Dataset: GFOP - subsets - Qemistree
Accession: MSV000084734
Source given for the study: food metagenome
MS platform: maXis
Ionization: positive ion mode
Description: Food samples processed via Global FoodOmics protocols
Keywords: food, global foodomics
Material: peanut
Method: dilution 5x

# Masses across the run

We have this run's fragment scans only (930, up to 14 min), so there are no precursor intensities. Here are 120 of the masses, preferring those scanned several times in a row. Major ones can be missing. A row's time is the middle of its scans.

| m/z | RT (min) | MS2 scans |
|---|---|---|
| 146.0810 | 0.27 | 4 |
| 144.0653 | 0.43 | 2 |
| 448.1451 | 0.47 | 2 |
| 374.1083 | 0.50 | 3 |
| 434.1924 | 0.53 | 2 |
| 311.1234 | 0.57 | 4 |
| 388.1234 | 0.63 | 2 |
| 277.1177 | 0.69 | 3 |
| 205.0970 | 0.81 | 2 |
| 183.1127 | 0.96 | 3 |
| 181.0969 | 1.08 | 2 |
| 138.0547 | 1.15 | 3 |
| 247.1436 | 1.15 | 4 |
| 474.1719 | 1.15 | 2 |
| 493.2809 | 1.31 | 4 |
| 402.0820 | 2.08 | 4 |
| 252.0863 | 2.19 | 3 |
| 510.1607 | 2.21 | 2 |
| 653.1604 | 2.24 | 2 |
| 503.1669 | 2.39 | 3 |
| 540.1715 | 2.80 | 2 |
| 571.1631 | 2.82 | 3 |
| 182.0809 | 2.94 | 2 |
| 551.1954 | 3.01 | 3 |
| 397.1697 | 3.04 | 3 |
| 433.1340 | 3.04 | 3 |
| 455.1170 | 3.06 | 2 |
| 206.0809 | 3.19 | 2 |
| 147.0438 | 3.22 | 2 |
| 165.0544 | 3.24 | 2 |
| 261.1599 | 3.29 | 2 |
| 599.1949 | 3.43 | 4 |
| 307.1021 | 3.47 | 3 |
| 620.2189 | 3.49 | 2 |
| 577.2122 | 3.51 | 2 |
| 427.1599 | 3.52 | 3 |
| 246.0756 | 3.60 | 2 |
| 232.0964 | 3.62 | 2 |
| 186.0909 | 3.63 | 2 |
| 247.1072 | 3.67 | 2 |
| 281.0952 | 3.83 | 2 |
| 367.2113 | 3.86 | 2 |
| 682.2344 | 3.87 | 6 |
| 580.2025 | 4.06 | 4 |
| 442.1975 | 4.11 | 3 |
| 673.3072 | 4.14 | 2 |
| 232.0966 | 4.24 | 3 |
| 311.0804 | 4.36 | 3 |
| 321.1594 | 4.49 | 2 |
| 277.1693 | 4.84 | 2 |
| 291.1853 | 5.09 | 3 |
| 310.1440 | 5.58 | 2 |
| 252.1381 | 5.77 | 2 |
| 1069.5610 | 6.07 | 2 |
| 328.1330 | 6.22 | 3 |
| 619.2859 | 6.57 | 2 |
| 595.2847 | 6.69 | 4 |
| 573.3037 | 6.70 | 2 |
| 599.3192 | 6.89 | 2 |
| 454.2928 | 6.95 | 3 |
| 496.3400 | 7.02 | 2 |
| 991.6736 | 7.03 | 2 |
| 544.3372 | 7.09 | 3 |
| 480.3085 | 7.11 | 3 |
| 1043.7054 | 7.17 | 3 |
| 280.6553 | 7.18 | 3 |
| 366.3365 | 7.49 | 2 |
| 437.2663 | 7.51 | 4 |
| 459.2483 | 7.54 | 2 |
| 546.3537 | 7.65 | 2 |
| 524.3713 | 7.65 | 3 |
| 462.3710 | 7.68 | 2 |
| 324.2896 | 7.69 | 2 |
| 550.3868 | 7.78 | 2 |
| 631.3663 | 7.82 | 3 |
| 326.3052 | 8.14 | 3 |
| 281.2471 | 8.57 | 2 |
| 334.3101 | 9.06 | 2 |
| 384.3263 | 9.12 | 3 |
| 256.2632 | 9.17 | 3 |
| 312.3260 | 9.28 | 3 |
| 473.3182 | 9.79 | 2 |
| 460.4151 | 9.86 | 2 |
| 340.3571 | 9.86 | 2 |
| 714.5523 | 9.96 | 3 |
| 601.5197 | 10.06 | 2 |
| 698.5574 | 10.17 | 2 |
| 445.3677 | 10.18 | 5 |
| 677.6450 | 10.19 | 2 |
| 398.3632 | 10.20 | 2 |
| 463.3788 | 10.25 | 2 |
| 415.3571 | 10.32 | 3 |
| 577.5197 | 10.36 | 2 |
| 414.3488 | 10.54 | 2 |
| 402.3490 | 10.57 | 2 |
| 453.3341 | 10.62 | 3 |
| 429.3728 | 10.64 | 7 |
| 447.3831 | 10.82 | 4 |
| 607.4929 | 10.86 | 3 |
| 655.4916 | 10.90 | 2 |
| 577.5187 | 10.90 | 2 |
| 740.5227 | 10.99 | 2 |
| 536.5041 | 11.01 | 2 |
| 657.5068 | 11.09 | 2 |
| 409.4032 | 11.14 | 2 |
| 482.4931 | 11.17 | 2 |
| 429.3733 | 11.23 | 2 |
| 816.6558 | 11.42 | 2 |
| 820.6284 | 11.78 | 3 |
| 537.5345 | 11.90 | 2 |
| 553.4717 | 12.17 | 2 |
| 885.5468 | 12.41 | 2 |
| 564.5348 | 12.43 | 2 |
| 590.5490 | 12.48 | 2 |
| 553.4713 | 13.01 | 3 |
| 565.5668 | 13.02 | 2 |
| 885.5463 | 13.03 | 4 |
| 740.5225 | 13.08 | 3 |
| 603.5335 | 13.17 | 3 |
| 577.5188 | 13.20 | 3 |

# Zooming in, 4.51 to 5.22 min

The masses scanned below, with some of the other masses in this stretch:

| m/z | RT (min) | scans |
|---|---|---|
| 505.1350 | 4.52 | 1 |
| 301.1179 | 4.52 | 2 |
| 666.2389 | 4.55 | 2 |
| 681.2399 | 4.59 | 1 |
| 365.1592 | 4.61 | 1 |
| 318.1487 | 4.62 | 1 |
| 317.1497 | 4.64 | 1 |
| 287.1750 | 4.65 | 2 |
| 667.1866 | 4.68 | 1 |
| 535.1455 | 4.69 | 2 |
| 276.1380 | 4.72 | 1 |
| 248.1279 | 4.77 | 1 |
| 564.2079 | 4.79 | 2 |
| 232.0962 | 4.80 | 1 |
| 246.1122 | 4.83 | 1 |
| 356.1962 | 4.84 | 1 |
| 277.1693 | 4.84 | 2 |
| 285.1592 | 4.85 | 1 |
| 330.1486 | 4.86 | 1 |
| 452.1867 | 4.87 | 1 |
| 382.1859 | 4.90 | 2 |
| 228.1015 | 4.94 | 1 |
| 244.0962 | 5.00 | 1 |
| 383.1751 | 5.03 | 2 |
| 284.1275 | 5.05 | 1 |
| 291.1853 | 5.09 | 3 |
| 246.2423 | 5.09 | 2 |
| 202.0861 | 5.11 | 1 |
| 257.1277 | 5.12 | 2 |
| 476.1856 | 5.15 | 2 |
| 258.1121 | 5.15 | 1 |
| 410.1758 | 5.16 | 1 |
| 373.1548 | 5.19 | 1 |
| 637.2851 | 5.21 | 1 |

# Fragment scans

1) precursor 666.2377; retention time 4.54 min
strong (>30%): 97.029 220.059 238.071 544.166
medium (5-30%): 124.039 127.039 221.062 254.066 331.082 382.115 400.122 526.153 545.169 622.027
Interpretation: Ion formula probably C31H40NO15+. Confidence 0.53.
Fragment ions: 97.029 C5H5O2+ | 124.039 C6H6NO2+ | 127.039 C6H7O3+ | 238.071 C11H12NO5+ | 254.066 C11H12NO6+ | 331.082 C17H15O7+ | 382.115 C17H20NO9+ | 544.166 C23H30NO14+ loss of C8H10O

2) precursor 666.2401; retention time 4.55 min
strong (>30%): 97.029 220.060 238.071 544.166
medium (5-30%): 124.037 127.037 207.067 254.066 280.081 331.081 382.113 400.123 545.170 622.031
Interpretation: Ion formula probably C31H40NO15+. Confidence 0.53.
Fragment ions: 97.029 C5H5O2+ | 220.060 C11H10NO4+ | 238.071 C11H12NO5+ | 254.066 C11H12NO6+ | 280.081 C13H14NO6+ | 331.081 C17H15O7+ | 382.113 C17H20NO9+ | 400.123 C17H22NO10+ | 544.166 C23H30NO14+ loss of C8H10O

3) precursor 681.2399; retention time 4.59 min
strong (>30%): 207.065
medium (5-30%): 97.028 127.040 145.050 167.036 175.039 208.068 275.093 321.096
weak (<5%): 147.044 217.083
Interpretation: Ion formula probably C32H41O16+. Confidence 0.89.
Fragment ions: 97.028 C5H5O2+ | 145.050 C6H9O4+ | 147.044 C9H7O2+ | 175.039 C10H7O3+ | 207.065 C11H11O4+ | 275.093 C15H15O5+ | 321.096 C16H17O7+

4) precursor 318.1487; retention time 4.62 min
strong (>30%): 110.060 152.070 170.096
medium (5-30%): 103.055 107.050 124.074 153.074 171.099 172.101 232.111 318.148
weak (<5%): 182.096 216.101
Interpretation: Low-mass fragments fit 170.096 C12H12N+, 110.060 C6H8NO+, 103.055 C8H7+. Formula: undetermined. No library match.

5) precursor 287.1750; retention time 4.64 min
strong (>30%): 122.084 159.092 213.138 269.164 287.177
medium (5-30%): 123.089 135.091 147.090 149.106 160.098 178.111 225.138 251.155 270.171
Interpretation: C17H23N2O2+; most likely C17H22N2O2 as [M+H]+. No structure assigned. Confidence 0.99.
Fragment ions: 122.084 C7H10N2+• | 135.091 C8H11N2+ loss of C9H12O2 | 159.092 C10H11N2+ loss of C7H12O2 | 178.111 C10H14N2O+• | 213.138 C14H17N2+ loss of C3H6O2 | 225.138 C15H17N2+ loss of C2H6O2 | 251.155 C17H19N2+ loss of 2 H2O | 287.177 C17H23N2O2+ precursor

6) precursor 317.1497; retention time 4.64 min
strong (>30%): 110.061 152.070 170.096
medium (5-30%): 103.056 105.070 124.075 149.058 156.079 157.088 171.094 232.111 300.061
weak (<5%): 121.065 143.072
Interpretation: Low-mass fragments fit 170.096 C12H12N+, 105.070 C8H9+. Formula: undetermined. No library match.

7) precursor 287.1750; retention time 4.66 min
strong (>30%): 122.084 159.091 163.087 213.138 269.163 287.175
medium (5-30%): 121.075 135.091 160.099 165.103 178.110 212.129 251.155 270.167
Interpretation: C17H23N2O2+; most likely C17H22N2O2 as [M+H]+. No structure assigned. Confidence 0.99.
Fragment ions: 122.084 C7H10N2+• | 135.091 C8H11N2+ loss of C9H12O2 | 159.091 C10H11N2+ loss of C7H12O2 | 160.099 C10H12N2+• | 163.087 C9H11N2O+ loss of C8H12O | 165.103 C9H13N2O+ loss of C8H10O | 178.110 C10H14N2O+• | 213.138 C14H17N2+ loss of C3H6O2 | 251.155 C17H19N2+ loss of 2 H2O | 287.175 C17H23N2O2+ precursor

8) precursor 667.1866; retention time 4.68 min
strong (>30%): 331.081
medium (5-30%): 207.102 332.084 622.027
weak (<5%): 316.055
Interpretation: Ion formula probably C30H35O17+. Confidence 0.88. Likely class: Flavonoids.
Fragment ions: 207.102 C12H15O3+ | 331.081 C17H15O7+

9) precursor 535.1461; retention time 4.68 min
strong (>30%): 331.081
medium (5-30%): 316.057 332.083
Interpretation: Ion formula probably C25H27O13+. Confidence 0.88.
Fragment ions: 316.057 C16H12O7+• | 331.081 C17H15O7+

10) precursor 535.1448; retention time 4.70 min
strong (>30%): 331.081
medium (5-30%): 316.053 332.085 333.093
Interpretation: Ion formula probably C25H27O13+. Confidence 0.88.
Fragment ions: 331.081 C17H15O7+

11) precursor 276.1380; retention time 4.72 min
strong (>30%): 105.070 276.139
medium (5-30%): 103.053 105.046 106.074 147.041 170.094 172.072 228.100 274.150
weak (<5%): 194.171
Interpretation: Ion formula probably C19H18NO+. Confidence 0.71.
Fragment ions: 103.053 C8H7+ loss of C11H11NO | 105.070 C8H9+ loss of C11H9NO | 276.139 C19H18NO+ precursor

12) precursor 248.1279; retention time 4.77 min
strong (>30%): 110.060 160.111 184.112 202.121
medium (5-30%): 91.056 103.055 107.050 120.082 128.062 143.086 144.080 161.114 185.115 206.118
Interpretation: C14H18NO3+; most likely C14H17NO3 as [M+H]+. No structure assigned. Confidence 0.95. Likely class: Carboxylic acids and derivatives.
Fragment ions: 103.055 C8H7+ loss of C6H11NO3 | 107.050 C7H7O+ loss of C7H11NO2 | 110.060 C6H8NO+ loss of C8H10O2 | 120.082 C8H10N+ loss of C6H8O3 | 128.062 C10H8+• | 143.086 C11H11+ loss of C3H7NO3 | 160.111 C11H14N+ loss of C3H4O3 | 184.112 C13H14N+ loss of CH2O2 + H2O | 206.118 C12H16NO2+ loss of C2H2O
Ranked candidates for C14H17NO3 [M+H]+: 2-(4-oxopent-2-en-2-ylamino)-3-phenylpropanoic acid, CC(=O)C=C(C)NC(Cc1ccccc1)C(=O)O, p=0.44 | other, p=0.56

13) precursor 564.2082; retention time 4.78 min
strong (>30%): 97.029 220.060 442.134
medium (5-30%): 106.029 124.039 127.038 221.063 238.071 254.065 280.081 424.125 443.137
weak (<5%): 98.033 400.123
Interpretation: Ion formula probably C27H34NO12+. Confidence 0.62.
Fragment ions: 97.029 C5H5O2+ | 106.029 C6H4NO+ | 124.039 C6H6NO2+ | 127.038 C6H7O3+ | 220.060 C11H10NO4+ | 238.071 C11H12NO5+ | 254.065 C11H12NO6+ | 280.081 C13H14NO6+ | 400.123 C17H22NO10+ loss of C10H12O2 | 424.125 C19H22NO10+ loss of C8H12O2 | 442.134 C19H24NO11+ loss of C8H10O

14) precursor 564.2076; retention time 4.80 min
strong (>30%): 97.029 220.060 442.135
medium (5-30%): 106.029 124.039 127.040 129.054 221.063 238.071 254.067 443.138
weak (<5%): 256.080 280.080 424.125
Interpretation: Ion formula probably C27H34NO12+. Confidence 0.62.
Fragment ions: 97.029 C5H5O2+ | 106.029 C6H4NO+ | 124.039 C6H6NO2+ | 127.040 C6H7O3+ | 129.054 C6H9O3+ | 220.060 C11H10NO4+ | 238.071 C11H12NO5+ | 254.067 C11H12NO6+ | 280.080 C13H14NO6+ | 424.125 C19H22NO10+ loss of C8H12O2 | 442.135 C19H24NO11+ loss of C8H10O

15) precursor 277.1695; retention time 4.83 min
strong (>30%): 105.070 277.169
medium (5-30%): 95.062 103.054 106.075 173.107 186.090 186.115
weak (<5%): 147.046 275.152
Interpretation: Ion formula C19H21N2+; adduct and structure open. Confidence 0.99.
Fragment ions: 103.054 C8H7+ loss of C11H14N2 | 105.070 C8H9+ loss of C11H12N2 | 173.107 C11H13N2+ loss of C8H8 | 186.115 C12H14N2+• | 277.169 C19H21N2+ precursor

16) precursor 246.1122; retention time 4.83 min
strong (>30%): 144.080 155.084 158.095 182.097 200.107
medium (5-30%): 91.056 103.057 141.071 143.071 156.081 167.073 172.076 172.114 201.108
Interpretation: Ion formula C14H16NO3+; adduct and structure open. Confidence 0.98.
Fragment ions: 143.071 C7H11O3+ loss of C7H5N | 156.081 C11H10N+ loss of C3H6O3 | 167.073 C12H9N+• | 172.076 C11H10NO+ loss of C3H6O2 | 182.097 C13H12N+ loss of CH2O2 + H2O | 200.107 C13H14NO+ loss of CH2O2

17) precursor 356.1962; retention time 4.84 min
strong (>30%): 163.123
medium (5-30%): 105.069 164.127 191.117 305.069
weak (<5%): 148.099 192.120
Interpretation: Ion formula probably C20H26N3O3+. Confidence 0.52.
Fragment ions: 105.069 C8H9+ | 163.123 C10H15N2+ loss of C10H11NO3 | 191.117 C11H15N2O+ loss of C9H11NO2

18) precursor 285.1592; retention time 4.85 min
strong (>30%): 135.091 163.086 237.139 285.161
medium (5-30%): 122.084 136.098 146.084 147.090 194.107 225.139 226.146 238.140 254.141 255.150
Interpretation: C17H21N2O2+; most likely C17H20N2O2 as [M+H]+. No structure assigned. Confidence 0.83.
Fragment ions: 122.084 C7H10N2+• | 135.091 C8H11N2+ loss of C9H10O2 | 146.084 C9H10N2+• | 163.086 C9H11N2O+ loss of C8H10O | 225.139 C15H17N2+ loss of C2H4O2 | 226.146 C15H18N2+• | 237.139 C16H17N2+ loss of CH4O2 | 254.141 C16H18N2O+• | 255.150 C16H19N2O+ loss of CH2O | 285.161 C17H21N2O2+ precursor

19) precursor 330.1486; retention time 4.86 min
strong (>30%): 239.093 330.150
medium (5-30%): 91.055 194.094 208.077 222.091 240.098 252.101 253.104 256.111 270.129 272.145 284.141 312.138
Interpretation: C22H20NO2+; most likely C22H19NO2 as [M+H]+. No structure assigned. Confidence 0.77.
Fragment ions: 91.055 C7H7+ | 222.091 C15H12NO+ loss of C7H8O | 239.093 C15H13NO2+• | 252.101 C16H14NO2+ loss of C6H6 | 256.111 C19H14N+ loss of C3H6O2 | 312.138 C22H18NO+ loss of H2O | 330.150 C22H20NO2+ precursor
Ranked candidates for C22H19NO2 [M+H]+: O=C(O)c1ccc2c(c1)CCc1ccccc1N2Cc1ccccc1, p=0.07 | methyl 10-benzyl-9H-acridine-9-carboxylate, COC(=O)C1c2ccccc2N(Cc2ccccc2)c2ccccc21, p=0.04 | other, p=0.89

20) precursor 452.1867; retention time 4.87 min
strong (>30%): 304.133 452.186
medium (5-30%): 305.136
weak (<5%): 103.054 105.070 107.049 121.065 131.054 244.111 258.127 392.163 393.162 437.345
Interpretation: Low-mass fragments fit 121.065 C8H9O+, 107.049 C7H7O+, 105.070 C8H9+, 103.054 C8H7+. Formula: undetermined. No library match.

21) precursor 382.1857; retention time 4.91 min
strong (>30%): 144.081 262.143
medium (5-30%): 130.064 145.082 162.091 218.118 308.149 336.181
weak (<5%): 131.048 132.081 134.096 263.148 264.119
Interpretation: Ion formula C19H28NO7+; adduct and structure open. Confidence 0.98.
Fragment ions: 131.048 C9H7O+ | 132.081 C9H10N+ | 134.096 C9H12N+ | 144.081 C10H10N+ | 162.091 C10H12NO+ | 218.118 C13H16NO2+ loss of C6H12O5 | 262.143 C15H20NO3+ loss of C4H8O4 | 308.149 C16H22NO5+ loss of C3H6O2 | 336.181 C18H26NO5+ loss of CH2O2

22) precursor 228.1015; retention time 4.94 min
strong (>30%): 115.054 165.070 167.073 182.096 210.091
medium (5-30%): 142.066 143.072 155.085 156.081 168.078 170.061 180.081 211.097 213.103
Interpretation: Level 3: related to the [M+H]+ ion of 2-hydroxy-1-phenyl-5,6,7,8-tetrahydropyrrolizin-3-one, O=C1C(=O)N2CCCC2C1c1ccccc1, with +C (+12.0000 Da). Ion C14H14NO2+, neutral C14H13NO2. The formula is firmer than the structure.
Fragment ions: 115.054 C9H7+ loss of C5H7NO2 | 142.066 C10H8N+ loss of C4H6O2 | 156.081 C11H10N+ loss of C3H4O2 | 165.070 C13H9+ loss of CH5NO2 | 167.073 C12H9N+• | 170.061 C11H8NO+ loss of C3H6O | 180.081 C13H10N+ loss of CH4O2 | 182.096 C13H12N+ loss of CH2O2 | 210.091 C14H12NO+ loss of H2O

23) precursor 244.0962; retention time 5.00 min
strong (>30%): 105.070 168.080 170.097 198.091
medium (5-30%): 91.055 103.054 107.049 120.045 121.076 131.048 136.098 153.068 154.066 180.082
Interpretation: C14H14NO3+; most likely C14H13NO3 as [M+H]+. No structure assigned. Confidence 0.98.
Fragment ions: 91.055 C7H7+ loss of C7H7NO3 | 103.054 C8H7+ loss of C6H7NO3 | 105.070 C8H9+ loss of C6H5NO3 | 107.049 C7H7O+ loss of C7H7NO2 | 120.045 C7H6NO+ loss of C7H8O2 | 131.048 C9H7O+ loss of C5H7NO2 | 154.066 C11H8N+ loss of C3H6O3 | 168.080 C12H10N+ loss of C2H4O3 | 170.097 C12H12N+ loss of C2H2O3 | 180.082 C13H10N+ loss of CH2O2 + H2O | 198.091 C13H12NO+ loss of CH2O2
Ranked candidates for C14H13NO3 [M+H]+: 2-(2-formylpyrrol-1-yl)-3-phenylpropanoic acid, O=Cc1cccn1C(Cc1ccccc1)C(=O)O, p=0.49 | other, p=0.51

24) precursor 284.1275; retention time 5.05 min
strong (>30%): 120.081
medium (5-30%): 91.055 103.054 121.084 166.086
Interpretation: [M+H]+ of C17H17NO3; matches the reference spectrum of O=C(Cc1ccccc1)NC(Cc1ccccc1)C(=O)O. Belongs to Organic acids and derivatives / Carboxylic acids and derivatives.
Fragment ions: 91.055 C7H7+ benzyl/tropylium | 103.054 C8H7+ loss of C9H11NO3 | 120.081 C8H10N+ phenylalanine immonium | 166.086 C9H12NO2+ from *NC(Cc1ccccc1)C(=O)O

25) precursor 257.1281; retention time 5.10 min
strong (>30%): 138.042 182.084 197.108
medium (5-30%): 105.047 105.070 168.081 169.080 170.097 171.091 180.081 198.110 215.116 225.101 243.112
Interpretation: Ion formula C15H17N2O2+; adduct and structure open. Confidence 1.00.
Fragment ions: 105.070 C8H9+ loss of C7H8N2O2 | 138.042 C6H6N2O2+• | 168.081 C12H10N+ loss of C3H7NO2 | 170.097 C12H12N+ loss of C3H5NO2 | 171.091 C11H11N2+ loss of C4H6O2 | 180.081 C13H10N+ loss of C2H7NO2 | 182.084 C12H10N2+• | 197.108 C13H13N2+ loss of C2H4O2 | 243.112 C14H15N2O2+ loss of CH2

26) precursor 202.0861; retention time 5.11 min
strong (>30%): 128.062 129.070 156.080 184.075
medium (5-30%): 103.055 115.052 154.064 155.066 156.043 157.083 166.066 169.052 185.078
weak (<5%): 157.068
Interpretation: Precursor loses H2O to 184.075, 2 H2O to 166.066, CH2O2 to 156.080. Candidate ion formulas, none certain: C12H12NO2+ 0.98. If right, neutral C12H11NO2, [M+H]+. Assuming C12H12NO2+: assigned ions: 184.075 C12H10NO+, 166.066 C12H8N+, 156.080 C11H10N+, 129.070 C10H9+, 103.055 C8H7+. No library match.

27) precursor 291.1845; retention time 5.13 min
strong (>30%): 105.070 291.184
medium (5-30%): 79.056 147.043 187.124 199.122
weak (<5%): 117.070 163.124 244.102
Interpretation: Ion formula C20H23N2+; adduct and structure open. A better scan would help confirm this. Confidence 0.95.
Fragment ions: 105.070 C8H9+ loss of C12H14N2 | 117.070 C9H9+ loss of C11H14N2 | 163.124 C10H15N2+ loss of C10H8 | 187.124 C12H15N2+ loss of C8H8 | 199.122 C13H15N2+ loss of C7H8 | 291.184 C20H23N2+ precursor
Ranked candidates for C20H22N2 [M+H]+: 4-phenyl-1-(2-phenylethyl)piperidine-4-carbonitrile, N#CC1(c2ccccc2)CCN(CCc2ccccc2)CC1, p=0.15 | other, p=0.85

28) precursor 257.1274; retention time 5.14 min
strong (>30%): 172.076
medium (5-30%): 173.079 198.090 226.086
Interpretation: Ion formula C15H17N2O2+; adduct and structure open. A better scan would help confirm this. Confidence 0.93.
Fragment ions: 172.076 C11H10NO+ loss of C4H7NO | 198.090 C13H12NO+ loss of C2H5NO | 226.086 C14H12NO2+ loss of CH5N

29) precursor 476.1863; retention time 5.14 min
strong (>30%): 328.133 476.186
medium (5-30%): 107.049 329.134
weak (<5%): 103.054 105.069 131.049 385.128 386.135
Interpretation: Low-mass fragments fit 103.054 C8H7+. Candidate ion formulas, none certain: C26H31NNaO4S+ 0.14. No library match.

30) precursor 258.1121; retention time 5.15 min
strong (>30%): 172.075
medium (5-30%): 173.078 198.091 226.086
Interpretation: Ion formula probably C15H16NO3+. Confidence 0.58.
Fragment ions: 172.075 C11H10NO+ loss of C4H6O2 | 198.091 C13H12NO+ loss of C2H4O2 | 226.086 C14H12NO2+ loss of CH4O

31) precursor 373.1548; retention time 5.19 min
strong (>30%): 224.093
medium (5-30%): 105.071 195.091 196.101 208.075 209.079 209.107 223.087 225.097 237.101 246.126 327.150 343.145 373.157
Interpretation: Precursor loses CH2O to 343.145, CH2O2 to 327.150. Candidate ion formulas, none certain: C15H25N4O5S+ 0.19. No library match.

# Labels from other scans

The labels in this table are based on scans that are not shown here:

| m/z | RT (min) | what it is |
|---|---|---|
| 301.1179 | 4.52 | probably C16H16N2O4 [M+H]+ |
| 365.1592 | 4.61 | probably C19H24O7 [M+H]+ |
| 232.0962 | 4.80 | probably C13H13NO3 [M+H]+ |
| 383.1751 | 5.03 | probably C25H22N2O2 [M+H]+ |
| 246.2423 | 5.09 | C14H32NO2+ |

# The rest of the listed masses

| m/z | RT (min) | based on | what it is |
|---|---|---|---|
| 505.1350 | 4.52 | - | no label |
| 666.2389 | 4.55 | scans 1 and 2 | tentatively C31H40NO15+ |
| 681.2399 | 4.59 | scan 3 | tentatively C32H41O16+ |
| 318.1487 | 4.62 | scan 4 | no label |
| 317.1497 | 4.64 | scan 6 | no label |
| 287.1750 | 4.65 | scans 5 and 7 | probably C17H22N2O2 [M+H]+ |
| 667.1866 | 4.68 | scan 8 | tentatively C30H35O17+ |
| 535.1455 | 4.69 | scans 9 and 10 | tentatively C25H27O13+ |
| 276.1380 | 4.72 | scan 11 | tentatively C19H18NO+ |
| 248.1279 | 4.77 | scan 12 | probably C14H17NO3 [M+H]+ |
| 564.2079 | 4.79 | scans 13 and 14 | tentatively C27H34NO12+ |
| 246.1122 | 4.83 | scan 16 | C14H16NO3+ |
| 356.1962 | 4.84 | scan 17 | tentatively C20H26N3O3+ |
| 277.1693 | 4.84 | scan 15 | C19H21N2+ |
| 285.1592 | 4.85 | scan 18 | probably C17H20N2O2 [M+H]+ |
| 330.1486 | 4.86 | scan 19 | probably C22H19NO2 [M+H]+ |
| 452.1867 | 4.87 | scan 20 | no label |
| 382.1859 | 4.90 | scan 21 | C19H28NO7+ |
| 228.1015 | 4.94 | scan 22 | probably C14H13NO2 [M+H]+ |
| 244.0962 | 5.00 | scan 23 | probably C14H13NO3 [M+H]+ |
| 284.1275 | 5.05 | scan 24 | putatively O=C(Cc1ccccc1)NC(Cc1ccccc1)C(=O)O, C17H17NO3 [M+H]+ |
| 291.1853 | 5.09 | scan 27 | probably C20H23N2+ |
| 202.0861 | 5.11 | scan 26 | no label |
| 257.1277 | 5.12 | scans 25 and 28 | C15H17N2O2+ |
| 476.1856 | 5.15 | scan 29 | no label |
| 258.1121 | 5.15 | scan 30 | tentatively C15H16NO3+ |
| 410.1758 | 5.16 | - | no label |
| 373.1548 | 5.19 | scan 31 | no label |
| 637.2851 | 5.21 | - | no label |